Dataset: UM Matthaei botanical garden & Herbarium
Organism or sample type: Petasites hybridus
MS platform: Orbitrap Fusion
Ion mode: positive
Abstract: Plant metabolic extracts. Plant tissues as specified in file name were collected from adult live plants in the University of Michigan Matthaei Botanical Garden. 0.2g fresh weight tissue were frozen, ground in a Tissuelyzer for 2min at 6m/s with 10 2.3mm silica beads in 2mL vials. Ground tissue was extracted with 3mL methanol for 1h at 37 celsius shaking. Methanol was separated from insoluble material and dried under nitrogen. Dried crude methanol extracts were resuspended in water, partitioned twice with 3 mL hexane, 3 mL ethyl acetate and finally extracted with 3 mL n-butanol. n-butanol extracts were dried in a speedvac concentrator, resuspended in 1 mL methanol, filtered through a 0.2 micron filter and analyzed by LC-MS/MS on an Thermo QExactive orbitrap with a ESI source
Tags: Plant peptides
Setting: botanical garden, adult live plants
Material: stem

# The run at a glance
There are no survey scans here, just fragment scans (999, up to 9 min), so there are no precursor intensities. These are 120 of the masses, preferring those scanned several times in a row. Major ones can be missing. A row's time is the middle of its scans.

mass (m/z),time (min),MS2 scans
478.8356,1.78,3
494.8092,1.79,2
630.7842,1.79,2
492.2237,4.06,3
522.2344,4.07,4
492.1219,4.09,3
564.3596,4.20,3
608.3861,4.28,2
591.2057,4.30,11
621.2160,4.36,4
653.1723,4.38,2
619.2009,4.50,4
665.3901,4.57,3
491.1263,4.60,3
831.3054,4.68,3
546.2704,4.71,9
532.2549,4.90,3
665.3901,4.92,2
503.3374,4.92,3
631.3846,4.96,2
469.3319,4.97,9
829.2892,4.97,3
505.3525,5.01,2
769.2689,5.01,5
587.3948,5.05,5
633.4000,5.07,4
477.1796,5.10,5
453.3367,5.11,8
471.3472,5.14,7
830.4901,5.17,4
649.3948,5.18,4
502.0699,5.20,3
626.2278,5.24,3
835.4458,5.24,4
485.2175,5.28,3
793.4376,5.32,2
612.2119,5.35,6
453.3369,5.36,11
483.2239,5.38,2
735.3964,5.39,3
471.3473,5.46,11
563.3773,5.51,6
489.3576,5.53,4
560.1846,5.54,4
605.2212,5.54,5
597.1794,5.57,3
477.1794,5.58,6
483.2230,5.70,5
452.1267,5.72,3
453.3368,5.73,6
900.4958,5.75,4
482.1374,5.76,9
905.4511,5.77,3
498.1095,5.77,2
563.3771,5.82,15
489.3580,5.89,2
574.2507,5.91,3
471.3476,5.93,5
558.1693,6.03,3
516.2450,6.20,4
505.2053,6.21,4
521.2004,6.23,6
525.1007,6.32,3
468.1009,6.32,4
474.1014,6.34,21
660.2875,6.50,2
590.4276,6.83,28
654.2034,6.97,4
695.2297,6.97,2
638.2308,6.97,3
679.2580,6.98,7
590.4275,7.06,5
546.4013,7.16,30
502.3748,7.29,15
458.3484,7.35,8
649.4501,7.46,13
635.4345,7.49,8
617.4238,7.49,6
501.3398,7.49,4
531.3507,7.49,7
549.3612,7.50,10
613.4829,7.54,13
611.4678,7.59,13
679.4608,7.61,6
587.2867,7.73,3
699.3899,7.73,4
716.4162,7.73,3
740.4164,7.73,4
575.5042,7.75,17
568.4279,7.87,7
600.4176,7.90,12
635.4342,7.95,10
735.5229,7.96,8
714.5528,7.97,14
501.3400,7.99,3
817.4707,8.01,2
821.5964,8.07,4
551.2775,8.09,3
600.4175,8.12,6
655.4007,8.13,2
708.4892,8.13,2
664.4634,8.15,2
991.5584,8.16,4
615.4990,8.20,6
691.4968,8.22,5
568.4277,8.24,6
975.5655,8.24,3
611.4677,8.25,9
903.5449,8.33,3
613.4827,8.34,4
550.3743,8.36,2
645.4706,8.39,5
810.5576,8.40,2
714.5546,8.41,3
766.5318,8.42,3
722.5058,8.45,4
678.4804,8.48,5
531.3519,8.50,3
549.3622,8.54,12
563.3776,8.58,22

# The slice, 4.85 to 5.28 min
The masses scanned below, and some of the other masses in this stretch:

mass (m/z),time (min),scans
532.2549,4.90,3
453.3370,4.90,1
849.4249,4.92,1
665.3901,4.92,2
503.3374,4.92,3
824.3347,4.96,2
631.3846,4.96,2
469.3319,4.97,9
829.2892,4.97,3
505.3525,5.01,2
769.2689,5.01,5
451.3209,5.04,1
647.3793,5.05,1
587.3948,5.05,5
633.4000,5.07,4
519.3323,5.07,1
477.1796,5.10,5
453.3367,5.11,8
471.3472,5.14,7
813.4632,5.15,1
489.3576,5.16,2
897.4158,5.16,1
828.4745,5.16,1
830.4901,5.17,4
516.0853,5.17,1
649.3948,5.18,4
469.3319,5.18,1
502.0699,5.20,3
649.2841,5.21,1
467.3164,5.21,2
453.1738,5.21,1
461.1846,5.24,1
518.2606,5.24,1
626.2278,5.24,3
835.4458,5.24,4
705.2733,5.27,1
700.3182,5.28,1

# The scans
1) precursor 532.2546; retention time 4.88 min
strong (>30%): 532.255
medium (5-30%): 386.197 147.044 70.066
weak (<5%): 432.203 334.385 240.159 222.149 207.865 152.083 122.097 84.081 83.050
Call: Tentatively CC=C(C)C(=O)OC1CN2CCCC2C1COC(=O)C=Cc1ccc(OC2OC(C)C(O)C(O)C2O)cc1 or a related isomer (C28H37NO9, [M+H]+). Confidence 0.55.
Peaks:
m/z 532.255 C28H38NO9+ precursor
m/z 432.203 C23H30NO7+
m/z 386.197 C22H28NO5+
m/z 240.159 C13H22NO3+
m/z 222.149 C13H20NO2+
m/z 147.044 C9H7O2+
m/z 122.097 C8H12N+
m/z 84.081 C5H10N+
m/z 83.050 C5H7O+
m/z 70.066 C4H8N+

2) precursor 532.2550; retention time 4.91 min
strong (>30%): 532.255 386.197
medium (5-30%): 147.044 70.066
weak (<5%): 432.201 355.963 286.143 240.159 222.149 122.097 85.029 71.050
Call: Tentatively CC=C(C)C(=O)OC1CN2CCCC2C1COC(=O)C=Cc1ccc(OC2OC(C)C(O)C(O)C2O)cc1 or a related isomer (C28H37NO9, [M+H]+). Confidence 0.55.
Peaks:
m/z 532.255 C28H38NO9+ precursor
m/z 386.197 C22H28NO5+
m/z 240.159 C13H22NO3+
m/z 222.149 C13H20NO2+
m/z 147.044 C9H7O2+
m/z 122.097 C8H12N+
m/z 85.029 C4H5O2+
m/z 71.050 C4H7O+
m/z 70.066 C4H8N+

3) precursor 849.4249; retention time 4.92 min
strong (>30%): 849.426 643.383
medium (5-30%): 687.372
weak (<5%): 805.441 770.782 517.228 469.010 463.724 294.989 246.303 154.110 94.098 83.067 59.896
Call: Ion formula C42H66NaO16+; adduct and structure open. Confidence 0.96.
Peaks:
m/z 849.426 C42H66NaO16+ precursor
m/z 687.372 C36H56NaO11+

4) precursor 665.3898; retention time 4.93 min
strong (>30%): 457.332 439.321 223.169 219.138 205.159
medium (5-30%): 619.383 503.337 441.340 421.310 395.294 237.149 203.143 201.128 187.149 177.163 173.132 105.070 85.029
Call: Ion C36H57O11+, likely [M+H]+ of C36H56O11; structure open. Confidence 0.95.
Peaks:
m/z 619.383 C35H55O9+ loss of CH2O2
m/z 503.337 C30H47O6+
m/z 457.332 C29H45O4+
m/z 439.321 C29H43O3+
m/z 421.310 C29H41O2+
m/z 395.294 C27H39O2+
m/z 237.149 C14H21O3+
m/z 223.169 C14H23O2+
m/z 219.138 C14H19O2+
m/z 205.159 C14H21O+
m/z 203.143 C14H19O+
m/z 201.128 C14H17O+
m/z 187.149 C14H19+
m/z 177.163 C13H21+
m/z 173.132 C13H17+
m/z 105.070 C8H9+
m/z 85.029 C4H5O2+

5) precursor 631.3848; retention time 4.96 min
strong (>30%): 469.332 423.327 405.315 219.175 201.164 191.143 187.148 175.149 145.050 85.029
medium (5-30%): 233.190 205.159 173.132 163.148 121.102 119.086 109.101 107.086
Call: Ion C36H55O9+, likely [M+H]+ of C36H54O9; structure open. Confidence 0.75. Likely class: Prenol lipids.
Peaks:
m/z 469.332 C30H45O4+
m/z 423.327 C29H43O2+
m/z 405.315 C29H41O+
m/z 233.190 C16H25O+
m/z 219.175 C15H23O+
m/z 205.159 C14H21O+
m/z 201.164 C15H21+
m/z 191.143 C13H19O+
m/z 187.148 C14H19+
m/z 175.149 C13H19+
m/z 173.132 C13H17+
m/z 163.148 C12H19+
m/z 145.050 C6H9O4+
m/z 121.102 C9H13+
m/z 119.086 C9H11+
m/z 109.101 C8H13+
m/z 107.086 C8H11+
m/z 85.029 C4H5O2+

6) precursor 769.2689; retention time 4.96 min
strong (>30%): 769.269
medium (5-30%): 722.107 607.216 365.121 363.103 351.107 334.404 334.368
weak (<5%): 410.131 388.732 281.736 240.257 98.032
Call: Ion C37H46NaO16+, likely [M+Na]+ of C37H46O16; structure open. Confidence 0.88. Likely class: Lignan glycosides. This scan alone may not settle the call.
Peaks:
m/z 769.269 C37H46NaO16+ precursor
m/z 607.216 C31H36NaO11+
m/z 410.131 C30H18O2+•
m/z 365.121 C16H22NaO8+
m/z 363.103 C25H15O3+

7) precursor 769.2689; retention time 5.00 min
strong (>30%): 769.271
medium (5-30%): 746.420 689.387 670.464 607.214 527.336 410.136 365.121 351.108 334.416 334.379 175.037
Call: Tentatively COc1cc(C2OC(c3cc(OC)c(OC(CO)C(O)c4ccc(OC5OC(CO)C(O)C(O)C5O)c(OC)c4)c(OC)c3)C3COCC23)ccc1O or a related isomer (C37H46O16, [M+Na]+). This scan alone may not settle the call. Confidence 0.51.
Peaks:
m/z 769.271 C37H46NaO16+ precursor
m/z 607.214 C31H36NaO11+
m/z 365.121 C16H22NaO8+
m/z 351.108 C17H19O8+
m/z 175.037 C8H8NaO3+

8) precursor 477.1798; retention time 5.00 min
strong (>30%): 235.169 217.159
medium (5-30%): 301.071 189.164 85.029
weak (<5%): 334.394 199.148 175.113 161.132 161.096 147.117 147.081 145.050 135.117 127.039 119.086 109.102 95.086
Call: Ion C21H33O10S+, likely [M+H]+ of C21H32O10S; structure open. Confidence 0.72.
Peaks:
m/z 235.169 C15H23O2+
m/z 217.159 C15H21O+
m/z 189.164 C14H21+
m/z 175.113 C12H15O+
m/z 147.081 C10H11O+
m/z 85.029 C4H5O2+

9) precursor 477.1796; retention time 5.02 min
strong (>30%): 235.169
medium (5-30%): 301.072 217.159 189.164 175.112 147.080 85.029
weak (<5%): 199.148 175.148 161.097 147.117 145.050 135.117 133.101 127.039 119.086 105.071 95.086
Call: Ion C21H33O10S+, likely [M+H]+ of C21H32O10S; structure open. Confidence 0.72.
Peaks:
m/z 235.169 C15H23O2+
m/z 217.159 C15H21O+
m/z 189.164 C14H21+
m/z 175.112 C12H15O+
m/z 161.097 C11H13O+
m/z 147.080 C10H11O+
m/z 95.086 C7H11+
m/z 85.029 C4H5O2+

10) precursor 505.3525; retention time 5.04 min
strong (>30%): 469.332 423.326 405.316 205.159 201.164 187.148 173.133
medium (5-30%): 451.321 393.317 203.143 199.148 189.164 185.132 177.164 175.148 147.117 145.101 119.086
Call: Ion C30H49O6+, likely [M+H]+ of C30H48O6; structure open. Confidence 0.99. Likely class: Prenol lipids.
Possible structures for C30H48O6 [M+H]+ (probability):
0.15 Myrianthic acid, CC1CCC2(C(=O)O)CCC3(C)C(=CCC4C5(C)CC(O)C(O)C(C)(CO)C5CCC43C)C2C1(C)O
0.10 Arjungenin, CC1(C)CCC2(C(=O)O)CCC3(C)C(=CCC4C5(C)CC(O)C(O)C(C)(CO)C5CCC43C)C2C1O
0.04 1,2,3,19-Tetrahydroxyurs-12-en-28-oic acid, CC1CCC2(C(=O)O)CCC3(C)C(=CCC4C5(C)C(O)C(O)C(O)C(C)(C)C5CCC43C)C2C1(C)O
0.71 other
Peaks:
m/z 469.332 C30H45O4+ loss of 2 H2O
m/z 451.321 C30H43O3+ loss of 3 H2O
m/z 423.326 C29H43O2+
m/z 405.316 C29H41O+
m/z 393.317 C28H41O+
m/z 205.159 C14H21O+
m/z 203.143 C14H19O+
m/z 201.164 C15H21+
m/z 199.148 C15H19+
m/z 189.164 C14H21+
m/z 187.148 C14H19+
m/z 185.132 C14H17+
m/z 177.164 C13H21+
m/z 175.148 C13H19+
m/z 173.133 C13H17+
m/z 147.117 C11H15+
m/z 145.101 C11H13+
m/z 119.086 C9H11+

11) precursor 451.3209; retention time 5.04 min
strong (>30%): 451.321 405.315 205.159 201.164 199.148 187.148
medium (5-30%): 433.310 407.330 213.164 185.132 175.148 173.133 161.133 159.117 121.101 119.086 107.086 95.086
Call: Ion formula C30H43O3+; adduct and structure open. Confidence 1.00. Likely class: Prenol lipids. Possibly formed in the source.
Peaks:
m/z 451.321 C30H43O3+ precursor
m/z 433.310 C30H41O2+ loss of H2O
m/z 407.330 C29H43O+ loss of CO2
m/z 405.315 C29H41O+ loss of CH2O2
m/z 213.164 C16H21+
m/z 205.159 C14H21O+
m/z 201.164 C15H21+
m/z 199.148 C15H19+
m/z 187.148 C14H19+
m/z 185.132 C14H17+
m/z 175.148 C13H19+
m/z 173.133 C13H17+
m/z 161.133 C12H17+
m/z 159.117 C12H15+
m/z 121.101 C9H13+
m/z 119.086 C9H11+
m/z 107.086 C8H11+
m/z 95.086 C7H11+

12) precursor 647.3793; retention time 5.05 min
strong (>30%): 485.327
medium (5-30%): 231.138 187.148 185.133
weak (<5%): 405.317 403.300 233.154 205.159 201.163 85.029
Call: Ion C36H55O10+, likely [M+H]+ of C36H54O10; structure open. Confidence 0.91.
Peaks:
m/z 485.327 C30H45O5+
m/z 231.138 C15H19O2+
m/z 187.148 C14H19+
m/z 185.133 C14H17+

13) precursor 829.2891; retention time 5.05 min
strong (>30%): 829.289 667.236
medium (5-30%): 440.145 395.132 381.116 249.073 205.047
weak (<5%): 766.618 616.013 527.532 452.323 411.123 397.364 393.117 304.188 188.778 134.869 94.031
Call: Ion C39H50NaO18+, likely [M+Na]+ of C39H50O18; structure open. Confidence 0.96. Likely class: Lignan glycosides.
Possible structures for C39H50O18 [M+Na]+ (probability):
0.29 COc1cc(C2OCC3C(c4cc(OC)c(OC(CO)C(O)c5cc(OC)c(OC6OC(CO)C(O)C(O)C6O)c(OC)c5)c(OC)c4)OCC23)cc(OC)c1O
0.07 COc1cc(C(O)C(CO)Oc2c(OC)cc(C3OCC4C(c5cc(OC)c(OC6OC(CO)C(O)C(O)C6O)c(OC)c5)OCC34)cc2OC)cc(OC)c1O
0.03 COc1cc(C2OCC3C(c4cc(OC)c(OC(CO)C(O)c5ccc(OC)c(OC6OC(CO)C(O)C(O)C6O)c5OC)c(OC)c4)OCC23)cc(OC)c1O (in silico)
0.61 other
Peaks:
m/z 829.289 C39H50NaO18+ precursor
m/z 667.236 C33H40NaO13+
m/z 411.123 C26H19O5+
m/z 381.116 C16H22NaO9+
m/z 249.073 C11H14NaO5+
m/z 205.047 C9H10NaO4+

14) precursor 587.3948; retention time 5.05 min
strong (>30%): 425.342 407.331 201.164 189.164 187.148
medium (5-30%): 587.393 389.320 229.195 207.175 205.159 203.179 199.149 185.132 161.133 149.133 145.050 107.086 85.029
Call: Ion formula C35H55O7+; adduct and structure open. Confidence 0.99.
Peaks:
m/z 587.393 C35H55O7+ precursor
m/z 425.342 C29H45O2+
m/z 407.331 C29H43O+
m/z 389.320 C29H41+
m/z 229.195 C17H25+
m/z 207.175 C14H23O+
m/z 205.159 C14H21O+
m/z 203.179 C15H23+
m/z 201.164 C15H21+
m/z 199.149 C15H19+
m/z 189.164 C14H21+
m/z 187.148 C14H19+
m/z 185.132 C14H17+
m/z 161.133 C12H17+
m/z 149.133 C11H17+
m/z 145.050 C6H9O4+
m/z 107.086 C8H11+
m/z 85.029 C4H5O2+

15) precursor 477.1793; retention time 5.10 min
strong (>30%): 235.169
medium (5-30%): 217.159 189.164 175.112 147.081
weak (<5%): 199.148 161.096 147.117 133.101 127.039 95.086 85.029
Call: Best ion formula, uncertain: C21H33O10S+. Confidence 0.75.
Peaks:
m/z 235.169 C15H23O2+
m/z 217.159 C15H21O+
m/z 189.164 C14H21+
m/z 175.112 C12H15O+
m/z 161.096 C11H13O+
m/z 147.081 C10H11O+

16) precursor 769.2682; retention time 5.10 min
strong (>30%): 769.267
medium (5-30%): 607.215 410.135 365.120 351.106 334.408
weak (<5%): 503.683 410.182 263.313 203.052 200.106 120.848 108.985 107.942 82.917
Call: Ion C37H46NaO16+, likely [M+Na]+ of C37H46O16; structure open. Confidence 0.88. Likely class: Lignan glycosides. This scan alone may not settle the call.
Peaks:
m/z 769.267 C37H46NaO16+ precursor
m/z 607.215 C31H36NaO11+
m/z 365.120 C16H22NaO8+
m/z 351.106 C15H20NaO8+
m/z 203.052 C6H12NaO6+

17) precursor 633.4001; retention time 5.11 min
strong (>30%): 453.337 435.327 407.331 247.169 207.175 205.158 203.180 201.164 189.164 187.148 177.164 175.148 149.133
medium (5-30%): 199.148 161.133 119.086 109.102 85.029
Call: Ion C36H57O9+, likely [M+H]+ of C36H56O9; structure open. Confidence 0.72. Likely class: Prenol lipids.
Peaks:
m/z 453.337 C30H45O3+
m/z 435.327 C30H43O2+
m/z 407.331 C29H43O+
m/z 247.169 C16H23O2+
m/z 207.175 C14H23O+
m/z 205.158 C14H21O+
m/z 203.180 C15H23+
m/z 201.164 C15H21+
m/z 199.148 C15H19+
m/z 189.164 C14H21+
m/z 187.148 C14H19+
m/z 177.164 C13H21+
m/z 175.148 C13H19+
m/z 161.133 C12H17+
m/z 149.133 C11H17+
m/z 119.086 C9H11+
m/z 109.102 C8H13+
m/z 85.029 C4H5O2+

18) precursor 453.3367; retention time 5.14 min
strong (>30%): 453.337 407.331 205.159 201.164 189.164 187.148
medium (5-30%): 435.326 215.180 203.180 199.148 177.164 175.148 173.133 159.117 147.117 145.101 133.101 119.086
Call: Ion formula C30H45O3+; adduct and structure open. Confidence 1.00. Likely class: Prenol lipids.
Peaks:
m/z 453.337 C30H45O3+ precursor
m/z 435.326 C30H43O2+ loss of H2O
m/z 407.331 C29H43O+ loss of CH2O2
m/z 215.180 C16H23+
m/z 205.159 C14H21O+
m/z 203.180 C15H23+
m/z 201.164 C15H21+
m/z 199.148 C15H19+
m/z 189.164 C14H21+
m/z 187.148 C14H19+
m/z 177.164 C13H21+
m/z 175.148 C13H19+
m/z 173.133 C13H17+
m/z 159.117 C12H15+
m/z 147.117 C11H15+
m/z 145.101 C11H13+
m/z 133.101 C10H13+
m/z 119.086 C9H11+

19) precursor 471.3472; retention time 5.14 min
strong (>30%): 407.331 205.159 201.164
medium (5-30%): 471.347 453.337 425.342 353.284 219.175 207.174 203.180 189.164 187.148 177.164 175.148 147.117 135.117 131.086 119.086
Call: Ion formula C30H47O4+; adduct and structure open. Confidence 1.00. Likely class: Prenol lipids.
Peaks:
m/z 471.347 C30H47O4+ precursor
m/z 453.337 C30H45O3+ loss of H2O
m/z 425.342 C29H45O2+ loss of CH2O2
m/z 407.331 C29H43O+ loss of CH2O2 + H2O
m/z 353.284 C25H37O+
m/z 219.175 C15H23O+
m/z 207.174 C14H23O+
m/z 205.159 C14H21O+
m/z 203.180 C15H23+
m/z 201.164 C15H21+
m/z 189.164 C14H21+
m/z 187.148 C14H19+
m/z 177.164 C13H21+
m/z 175.148 C13H19+
m/z 147.117 C11H15+
m/z 135.117 C10H15+
m/z 131.086 C10H11+
m/z 119.086 C9H11+

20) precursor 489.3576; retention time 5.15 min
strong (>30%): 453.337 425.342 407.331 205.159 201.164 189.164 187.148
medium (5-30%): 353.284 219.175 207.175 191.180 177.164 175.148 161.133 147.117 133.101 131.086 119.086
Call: Formula C30H48O5, ion [M+H]+. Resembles euscaphic acid (OC1CC2(C)C(CCC3(C)C2CC=C2C4C(C(=O)O)(CCC(C)C4(C)O)CCC23C)C(C)(C)C1O) but not peak for peak; possibly an isomer. Alternative with the same formula: uncaric acid (CC1CCC2(C(=O)O)CCC3(C)C(=CCC4C5(C)CCC(O)C(C)(C)C5C(O)CC43C)C2C1(C)O). Belongs to Prenol lipids.
Peaks:
m/z 453.337 C30H45O3+ loss of 2 H2O
m/z 425.342 C29H45O2+ loss of CH2O2 + H2O
m/z 407.331 C29H43O+
m/z 219.175 C15H23O+
m/z 207.175 C14H23O+
m/z 205.159 C14H21O+
m/z 201.164 C15H21+
m/z 191.180 C14H23+
m/z 189.164 C14H21+
m/z 187.148 C14H19+
m/z 177.164 C13H21+
m/z 175.148 C13H19+
m/z 161.133 C12H17+
m/z 147.117 C11H15+
m/z 133.101 C10H13+
m/z 131.086 C10H11+
m/z 119.086 C9H11+

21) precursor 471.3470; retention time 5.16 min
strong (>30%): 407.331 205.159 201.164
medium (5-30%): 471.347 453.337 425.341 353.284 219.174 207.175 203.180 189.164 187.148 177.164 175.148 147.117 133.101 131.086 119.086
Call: Elutes with scan 20, and together they fit one molecule, C30H48O5, as [M+H]+ there and [M+H-H2O]+ here. So this ion is probably C30H47O4+.
Peaks:
m/z 471.347 C30H47O4+ precursor
m/z 453.337 C30H45O3+ loss of H2O
m/z 425.341 C29H45O2+ loss of CH2O2
m/z 407.331 C29H43O+ loss of CH2O2 + H2O
m/z 353.284 C25H37O+
m/z 219.174 C15H23O+
m/z 207.175 C14H23O+
m/z 205.159 C14H21O+
m/z 203.180 C15H23+
m/z 201.164 C15H21+
m/z 189.164 C14H21+
m/z 187.148 C14H19+
m/z 177.164 C13H21+
m/z 175.148 C13H19+
m/z 147.117 C11H15+
m/z 133.101 C10H13+
m/z 131.086 C10H11+
m/z 119.086 C9H11+

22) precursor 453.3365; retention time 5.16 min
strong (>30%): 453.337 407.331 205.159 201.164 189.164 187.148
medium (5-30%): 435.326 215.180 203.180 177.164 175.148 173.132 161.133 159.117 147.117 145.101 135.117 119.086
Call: Comes out with scan 20, and together they fit one molecule, C30H48O5, as [M+H]+ there and [M+H-2H2O]+ here. The ion is then C30H45O3+.
Peaks:
m/z 453.337 C30H45O3+ precursor
m/z 435.326 C30H43O2+ loss of H2O
m/z 407.331 C29H43O+ loss of CH2O2
m/z 215.180 C16H23+
m/z 205.159 C14H21O+
m/z 203.180 C15H23+
m/z 201.164 C15H21+
m/z 189.164 C14H21+
m/z 187.148 C14H19+
m/z 177.164 C13H21+
m/z 175.148 C13H19+
m/z 173.132 C13H17+
m/z 161.133 C12H17+
m/z 159.117 C12H15+
m/z 147.117 C11H15+
m/z 145.101 C11H13+
m/z 135.117 C10H15+
m/z 119.086 C9H11+

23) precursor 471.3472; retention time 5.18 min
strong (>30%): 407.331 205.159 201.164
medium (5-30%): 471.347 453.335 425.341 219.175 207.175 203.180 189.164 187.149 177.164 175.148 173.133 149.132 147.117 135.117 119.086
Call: Elutes with scan 20, and the two masses fit one molecule, C30H48O5, as [M+H]+ there and [M+H-H2O]+ here. So this ion is probably C30H47O4+.
Peaks:
m/z 471.347 C30H47O4+ precursor
m/z 453.335 C30H45O3+ loss of H2O
m/z 425.341 C29H45O2+ loss of CH2O2
m/z 407.331 C29H43O+ loss of CH2O2 + H2O
m/z 219.175 C15H23O+
m/z 207.175 C14H23O+
m/z 205.159 C14H21O+
m/z 203.180 C15H23+
m/z 201.164 C15H21+
m/z 189.164 C14H21+
m/z 187.149 C14H19+
m/z 177.164 C13H21+
m/z 175.148 C13H19+
m/z 173.133 C13H17+
m/z 149.132 C11H17+
m/z 147.117 C11H15+
m/z 135.117 C10H15+
m/z 119.086 C9H11+

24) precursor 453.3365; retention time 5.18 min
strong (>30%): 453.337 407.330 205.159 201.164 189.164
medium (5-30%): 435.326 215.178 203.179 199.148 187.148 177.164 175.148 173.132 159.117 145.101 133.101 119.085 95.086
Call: Comes out with scan 20, and the two masses fit one molecule, C30H48O5, as [M+H]+ there and [M+H-2H2O]+ here. So this ion is probably C30H45O3+.
Peaks:
m/z 453.337 C30H45O3+ precursor
m/z 435.326 C30H43O2+ loss of H2O
m/z 407.330 C29H43O+ loss of CH2O2
m/z 205.159 C14H21O+
m/z 203.179 C15H23+
m/z 201.164 C15H21+
m/z 199.148 C15H19+
m/z 189.164 C14H21+
m/z 187.148 C14H19+
m/z 177.164 C13H21+
m/z 175.148 C13H19+
m/z 173.132 C13H17+
m/z 159.117 C12H15+
m/z 145.101 C11H13+
m/z 133.101 C10H13+
m/z 119.085 C9H11+
m/z 95.086 C7H11+

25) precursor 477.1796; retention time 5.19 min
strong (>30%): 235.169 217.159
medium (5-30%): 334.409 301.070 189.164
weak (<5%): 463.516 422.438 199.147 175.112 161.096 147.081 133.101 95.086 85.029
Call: Ion C21H33O10S+, likely [M+H]+ of C21H32O10S; structure open. Confidence 0.72.
Peaks:
m/z 235.169 C15H23O2+
m/z 217.159 C15H21O+
m/z 189.164 C14H21+
m/z 175.112 C12H15O+
m/z 161.096 C11H13O+
m/z 147.081 C10H11O+

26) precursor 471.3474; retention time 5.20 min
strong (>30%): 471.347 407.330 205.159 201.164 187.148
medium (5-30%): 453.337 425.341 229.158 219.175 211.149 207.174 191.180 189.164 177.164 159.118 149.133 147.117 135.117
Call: Comes out with scan 20, and the two masses fit one molecule, C30H48O5, as [M+H]+ there and [M+H-H2O]+ here. So this ion is probably C30H47O4+.
Peaks:
m/z 471.347 C30H47O4+ precursor
m/z 453.337 C30H45O3+ loss of H2O
m/z 425.341 C29H45O2+ loss of CH2O2
m/z 407.330 C29H43O+ loss of CH2O2 + H2O
m/z 229.158 C16H21O+
m/z 219.175 C15H23O+
m/z 211.149 C16H19+
m/z 207.174 C14H23O+
m/z 205.159 C14H21O+
m/z 201.164 C15H21+
m/z 191.180 C14H23+
m/z 189.164 C14H21+
m/z 187.148 C14H19+
m/z 177.164 C13H21+
m/z 149.133 C11H17+
m/z 147.117 C11H15+
m/z 135.117 C10H15+

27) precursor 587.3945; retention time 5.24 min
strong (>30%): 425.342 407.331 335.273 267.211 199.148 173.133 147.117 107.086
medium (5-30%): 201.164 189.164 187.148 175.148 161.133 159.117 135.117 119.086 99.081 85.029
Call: Ion formula C35H55O7+; adduct and structure open. Confidence 1.00.
Peaks:
m/z 425.342 C29H45O2+
m/z 407.331 C29H43O+
m/z 335.273 C25H35+
m/z 267.211 C20H27+
m/z 201.164 C15H21+
m/z 199.148 C15H19+
m/z 189.164 C14H21+
m/z 187.148 C14H19+
m/z 175.148 C13H19+
m/z 173.133 C13H17+
m/z 161.133 C12H17+
m/z 159.117 C12H15+
m/z 147.117 C11H15+
m/z 135.117 C10H15+
m/z 119.086 C9H11+
m/z 107.086 C8H11+
m/z 99.081 C6H11O+
m/z 85.029 C4H5O2+

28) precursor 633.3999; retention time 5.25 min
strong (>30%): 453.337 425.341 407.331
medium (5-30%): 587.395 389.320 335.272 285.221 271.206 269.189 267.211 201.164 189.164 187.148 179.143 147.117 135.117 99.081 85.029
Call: Ion formula C36H57O9+; adduct and structure open. Confidence 0.99.
Peaks:
m/z 587.395 C35H55O7+ loss of CH2O2
m/z 453.337 C30H45O3+
m/z 425.341 C29H45O2+
m/z 407.331 C29H43O+
m/z 389.320 C29H41+
m/z 335.272 C25H35+
m/z 285.221 C20H29O+
m/z 271.206 C19H27O+
m/z 269.189 C19H25O+
m/z 267.211 C20H27+
m/z 201.164 C15H21+
m/z 189.164 C14H21+
m/z 187.148 C14H19+
m/z 179.143 C12H19O+
m/z 147.117 C11H15+
m/z 135.117 C10H15+
m/z 99.081 C6H11O+
m/z 85.029 C4H5O2+

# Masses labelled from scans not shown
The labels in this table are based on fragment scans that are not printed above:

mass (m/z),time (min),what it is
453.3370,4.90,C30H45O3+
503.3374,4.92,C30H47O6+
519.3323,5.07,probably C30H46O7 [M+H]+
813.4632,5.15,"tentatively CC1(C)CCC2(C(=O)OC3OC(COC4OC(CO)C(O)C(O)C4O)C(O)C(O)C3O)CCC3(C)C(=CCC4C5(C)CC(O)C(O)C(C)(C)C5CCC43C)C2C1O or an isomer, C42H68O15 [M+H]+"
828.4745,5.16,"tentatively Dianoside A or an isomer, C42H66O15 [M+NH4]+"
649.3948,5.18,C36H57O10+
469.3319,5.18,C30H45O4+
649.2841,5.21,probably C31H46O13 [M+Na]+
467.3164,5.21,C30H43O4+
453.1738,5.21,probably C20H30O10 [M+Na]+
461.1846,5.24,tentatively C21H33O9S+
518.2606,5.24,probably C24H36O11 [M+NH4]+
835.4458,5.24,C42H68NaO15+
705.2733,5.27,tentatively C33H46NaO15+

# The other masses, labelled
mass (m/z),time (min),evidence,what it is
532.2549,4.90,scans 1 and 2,"tentatively CC=C(C)C(=O)OC1CN2CCCC2C1COC(=O)C=Cc1ccc(OC2OC(C)C(O)C(O)C2O)cc1 or an isomer, C28H37NO9 [M+H]+"
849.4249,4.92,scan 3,C42H66NaO16+
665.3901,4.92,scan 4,probably C36H56O11 [M+H]+
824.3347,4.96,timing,probably [M+NH4]+ of the molecule that gives 829.2892 (C39H50O18)
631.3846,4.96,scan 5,probably C36H54O9 [M+H]+
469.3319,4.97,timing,probably [M+H-2H2O]+ of the molecule that gives 505.3525 (C30H48O6)
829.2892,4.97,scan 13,probably C39H50O18 [M+Na]+
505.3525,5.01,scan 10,probably C30H48O6 [M+H]+
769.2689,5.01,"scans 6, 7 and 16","tentatively COc1cc(C2OC(c3cc(OC)c(OC(CO)C(O)c4ccc(OC5OC(CO)C(O)C(O)C5O)c(OC)c4)c(OC)c3)C3COCC23)ccc1O or an isomer, C37H46O16 [M+Na]+"
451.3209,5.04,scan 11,C30H43O3+
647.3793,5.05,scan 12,probably C36H54O10 [M+H]+
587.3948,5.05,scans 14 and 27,C35H55O7+
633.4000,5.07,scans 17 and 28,probably C36H56O9 [M+H]+
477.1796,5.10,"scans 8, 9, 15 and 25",probably C21H32O10S [M+H]+
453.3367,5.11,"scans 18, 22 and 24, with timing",probably [M+H-2H2O]+ of the molecule that gives 489.3576 (tentatively euscaphic acid or an isomer)
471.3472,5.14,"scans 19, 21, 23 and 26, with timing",probably [M+H-H2O]+ of the molecule that gives 489.3576 (tentatively euscaphic acid or an isomer)
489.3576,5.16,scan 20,"tentatively euscaphic acid or an isomer, C30H48O5 [M+H]+"
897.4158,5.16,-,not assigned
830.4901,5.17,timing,probably [M+NH4]+ of the molecule that gives 813.4632 (C42H68O15)
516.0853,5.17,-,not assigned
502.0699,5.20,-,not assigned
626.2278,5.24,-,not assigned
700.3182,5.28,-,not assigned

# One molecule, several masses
- At 4.97 min, 2 masses probably come from one molecule, C39H50O18: 829.2892 [M+Na]+ and 824.3347 [M+NH4]+.
- At 5.01 min, 2 masses probably come from one molecule, C30H48O6: 505.3525 [M+H]+ and 469.3319 [M+H-2H2O]+.
- At 5.15 min, 2 masses probably come from one molecule, tentatively CC1(C)CCC2(C(=O)OC3OC(COC4OC(CO)C(O)C(O)C4O)C(O)C(O)C3O)CCC3(C)C(=CCC4C5(C)CC(O)C(O)C(C)(C)C5CCC43C)C2C1O or an isomer (C42H68O15): 813.4632 [M+H]+ and 830.4901 [M+NH4]+.
- At 5.16 min, 3 masses probably come from one molecule, tentatively euscaphic acid or an isomer (C30H48O5): 489.3576 [M+H]+, 471.3472 [M+H-H2O]+ and 453.3367 [M+H-2H2O]+.